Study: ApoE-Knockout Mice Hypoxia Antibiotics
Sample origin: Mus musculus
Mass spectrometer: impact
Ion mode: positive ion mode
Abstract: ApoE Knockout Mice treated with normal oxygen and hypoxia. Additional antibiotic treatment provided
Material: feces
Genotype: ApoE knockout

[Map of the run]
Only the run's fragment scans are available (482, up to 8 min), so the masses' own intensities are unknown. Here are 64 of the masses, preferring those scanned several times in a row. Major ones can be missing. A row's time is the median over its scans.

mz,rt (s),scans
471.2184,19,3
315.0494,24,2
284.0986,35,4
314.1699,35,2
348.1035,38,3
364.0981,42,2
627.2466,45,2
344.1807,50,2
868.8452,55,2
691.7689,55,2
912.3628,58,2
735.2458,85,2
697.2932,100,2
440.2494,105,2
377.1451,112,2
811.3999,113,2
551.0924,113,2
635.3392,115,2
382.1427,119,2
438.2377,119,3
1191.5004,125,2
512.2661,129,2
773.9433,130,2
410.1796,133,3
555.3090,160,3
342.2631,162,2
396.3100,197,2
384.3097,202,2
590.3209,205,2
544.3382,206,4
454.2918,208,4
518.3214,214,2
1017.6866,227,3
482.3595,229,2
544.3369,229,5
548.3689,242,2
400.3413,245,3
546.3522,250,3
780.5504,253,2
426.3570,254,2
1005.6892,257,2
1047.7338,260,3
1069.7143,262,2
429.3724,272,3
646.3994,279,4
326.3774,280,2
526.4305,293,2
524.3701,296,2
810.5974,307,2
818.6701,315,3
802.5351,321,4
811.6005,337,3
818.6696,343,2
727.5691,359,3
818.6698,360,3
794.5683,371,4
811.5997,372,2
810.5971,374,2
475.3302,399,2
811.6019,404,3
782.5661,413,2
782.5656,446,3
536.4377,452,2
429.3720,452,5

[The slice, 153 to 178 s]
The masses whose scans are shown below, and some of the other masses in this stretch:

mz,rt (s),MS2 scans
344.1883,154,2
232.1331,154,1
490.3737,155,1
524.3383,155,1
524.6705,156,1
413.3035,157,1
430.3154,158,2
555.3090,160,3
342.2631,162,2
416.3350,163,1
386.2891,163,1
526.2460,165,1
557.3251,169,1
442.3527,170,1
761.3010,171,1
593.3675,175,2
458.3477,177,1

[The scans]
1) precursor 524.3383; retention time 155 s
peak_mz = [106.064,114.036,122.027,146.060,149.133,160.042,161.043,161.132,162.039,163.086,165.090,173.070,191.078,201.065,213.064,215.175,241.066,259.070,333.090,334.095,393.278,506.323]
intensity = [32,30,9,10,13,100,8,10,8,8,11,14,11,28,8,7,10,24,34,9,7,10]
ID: Tentative composition C29H50NO5S+. A better scan would help confirm this.
Peak assignments:
- m/z 106.064 C7H8N+
- m/z 114.036 C5H8NS+
- m/z 122.027 C3H8NO2S+
- m/z 146.060 C9H8NO+
- m/z 149.133 C11H17+
- m/z 160.042 C6H10NO2S+
- m/z 161.132 C12H17+
- m/z 162.039 C5H8NO5+
- m/z 165.090 C10H13O2+
- m/z 393.278 C27H37O2+

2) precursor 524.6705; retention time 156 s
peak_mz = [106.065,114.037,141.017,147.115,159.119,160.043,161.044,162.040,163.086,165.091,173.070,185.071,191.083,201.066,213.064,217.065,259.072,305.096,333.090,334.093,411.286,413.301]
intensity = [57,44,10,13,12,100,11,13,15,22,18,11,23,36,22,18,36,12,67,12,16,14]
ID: Small ions: 106.065 C7H8N+.

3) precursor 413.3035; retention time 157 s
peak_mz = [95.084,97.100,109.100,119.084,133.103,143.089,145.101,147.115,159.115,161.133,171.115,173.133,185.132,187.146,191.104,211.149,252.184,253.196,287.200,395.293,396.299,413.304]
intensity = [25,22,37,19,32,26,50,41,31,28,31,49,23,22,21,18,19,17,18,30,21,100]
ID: Losses from the precursor: H2O to 395.293. Small ions: 171.115 C13H15+, 145.101 C11H13+, 109.100 C8H13+, 97.100 C7H13+.

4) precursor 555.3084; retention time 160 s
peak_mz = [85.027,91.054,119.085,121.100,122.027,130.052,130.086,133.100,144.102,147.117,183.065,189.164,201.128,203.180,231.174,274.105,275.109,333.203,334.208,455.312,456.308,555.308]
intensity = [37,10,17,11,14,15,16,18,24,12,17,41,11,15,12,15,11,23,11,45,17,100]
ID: Tentative composition C28H47N2O7S+. A better scan would help confirm this.
Peak assignments:
- m/z 85.027 C4H5O2+
- m/z 91.054 C7H7+
- m/z 119.085 C9H11+
- m/z 122.027 C3H8NO2S+
- m/z 130.052 C8H6N2+•
- m/z 130.086 C6H12NO2+
- m/z 133.100 C10H13+
- m/z 144.102 C7H14NO2+
- m/z 147.117 C11H15+
- m/z 183.065 C9H11O4+
- m/z 189.164 C14H21+
- m/z 231.174 C16H23O+
- m/z 274.105 C15H16NO4+
- m/z 275.109 C16H19O2S+
- m/z 455.312 C24H43N2O6+ (C4H4OS lost)
- m/z 456.308 C28H42NO4+
- m/z 555.308 precursor

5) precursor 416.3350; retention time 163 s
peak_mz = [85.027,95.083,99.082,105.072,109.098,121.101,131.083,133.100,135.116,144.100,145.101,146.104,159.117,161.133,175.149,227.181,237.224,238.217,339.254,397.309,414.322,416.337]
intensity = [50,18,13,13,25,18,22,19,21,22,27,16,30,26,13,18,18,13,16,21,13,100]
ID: Tentative composition C23H46NO5+. A better scan would help confirm this.

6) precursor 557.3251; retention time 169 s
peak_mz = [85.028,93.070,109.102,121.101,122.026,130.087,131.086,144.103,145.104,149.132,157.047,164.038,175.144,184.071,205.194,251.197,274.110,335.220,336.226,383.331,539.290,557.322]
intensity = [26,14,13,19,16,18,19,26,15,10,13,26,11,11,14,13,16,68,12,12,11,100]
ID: Small ions: 149.132 C11H17+, 121.101 C9H13+, 93.070 C7H9+, 85.028 C4H5O2+.

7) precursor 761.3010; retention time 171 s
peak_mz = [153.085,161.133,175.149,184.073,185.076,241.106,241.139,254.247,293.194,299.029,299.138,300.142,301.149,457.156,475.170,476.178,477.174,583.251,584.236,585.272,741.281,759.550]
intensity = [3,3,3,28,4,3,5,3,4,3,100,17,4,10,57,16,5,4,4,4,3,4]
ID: Tentatively Bilirubin glucuronide, C=CC1=C(C)C(=Cc2[nH]c(Cc3[nH]c(C=C4NC(=O)C(C)=C4C=C)c(C)c3CCC(=O)O)c(CCC(=O)OC3OC(C(=O)O)C(O)C(O)C3O)c2C)NC1=O or a related isomer (C39H44N4O12, [M+H]+). Likely class: Tetrapyrroles and derivatives.
Structure candidates for C39H44N4O12 [M+H]+, most likely first:
- 23% Bilirubin glucuronide, C=CC1=C(C)C(=Cc2[nH]c(Cc3[nH]c(C=C4NC(=O)C(C)=C4C=C)c(C)c3CCC(=O)O)c(CCC(=O)OC3OC(C(=O)O)C(O)C(O)C3O)c2C)NC1=O
- 21% mono(glucosyluronic acid)bilirubin, C=CC1=C(C)C(=Cc2[nH]c(Cc3[nH]c(C=C4NC(=O)C(C)=C4C=C)c(C)c3CCC(=O)OC3OC(C(=O)O)C(O)C(O)C3O)c(CCC(=O)O)c2C)NC1=O
- 3% C=CC1=C(C)C(=Cc2[nH]c(Cc3[nH]c(C=C4NC(=O)C(C)=C4C=C)c(C)c3CCC(=O)O)c(CCC(=O)OC3C(O)C(O)OC(C(=O)O)C3O)c2C)NC1=O
- 3% C=CC1=C(C)C(=Cc2[nH]c(Cc3[nH]c(C=C4NC(=O)C(C)=C4C=C)c(C)c3CCC(=O)O)c(CCC(=O)OC3C(O)OC(C(=O)O)C(O)C3O)c2C)NC1=O
- 50% not listed
Peak assignments:
- m/z 241.139 C8H21N2O6+
- m/z 299.138 C17H19N2O3+
- m/z 475.170 C23H27N2O9+
- m/z 584.236 C33H34N3O7+

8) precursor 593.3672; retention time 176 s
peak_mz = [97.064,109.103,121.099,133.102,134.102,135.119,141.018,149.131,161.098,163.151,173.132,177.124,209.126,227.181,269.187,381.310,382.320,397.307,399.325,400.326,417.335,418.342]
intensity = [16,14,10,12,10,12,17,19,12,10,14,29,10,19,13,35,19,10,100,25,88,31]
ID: The ion is C33H53O9+. A better scan would help confirm this.
Peak assignments:
- m/z 97.064 C6H9O+
- m/z 133.102 C10H13+
- m/z 141.018 C6H5O4+
- m/z 173.132 C13H17+
- m/z 382.320 C27H42O+•
- m/z 397.307 C27H41O2+
- m/z 399.325 C27H43O2+
- m/z 417.335 C27H45O3+
- m/z 418.342 C27H46O3+•

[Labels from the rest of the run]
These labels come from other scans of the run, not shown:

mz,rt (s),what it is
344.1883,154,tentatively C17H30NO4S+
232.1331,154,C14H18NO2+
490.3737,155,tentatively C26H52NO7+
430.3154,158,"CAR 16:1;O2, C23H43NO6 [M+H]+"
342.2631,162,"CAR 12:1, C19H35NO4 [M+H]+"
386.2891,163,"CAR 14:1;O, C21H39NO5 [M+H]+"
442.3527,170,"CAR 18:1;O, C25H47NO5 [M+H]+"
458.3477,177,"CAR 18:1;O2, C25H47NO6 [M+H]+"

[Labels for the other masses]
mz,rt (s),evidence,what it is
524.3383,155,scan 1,tentatively C29H50NO5S+
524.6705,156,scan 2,unlabelled
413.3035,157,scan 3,unlabelled
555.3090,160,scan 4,tentatively C28H47N2O7S+
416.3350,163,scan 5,tentatively C23H46NO5+
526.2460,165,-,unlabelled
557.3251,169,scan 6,unlabelled
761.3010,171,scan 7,"tentatively Bilirubin glucuronide or an isomer, C39H44N4O12 [M+H]+"
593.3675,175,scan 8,probably C33H53O9+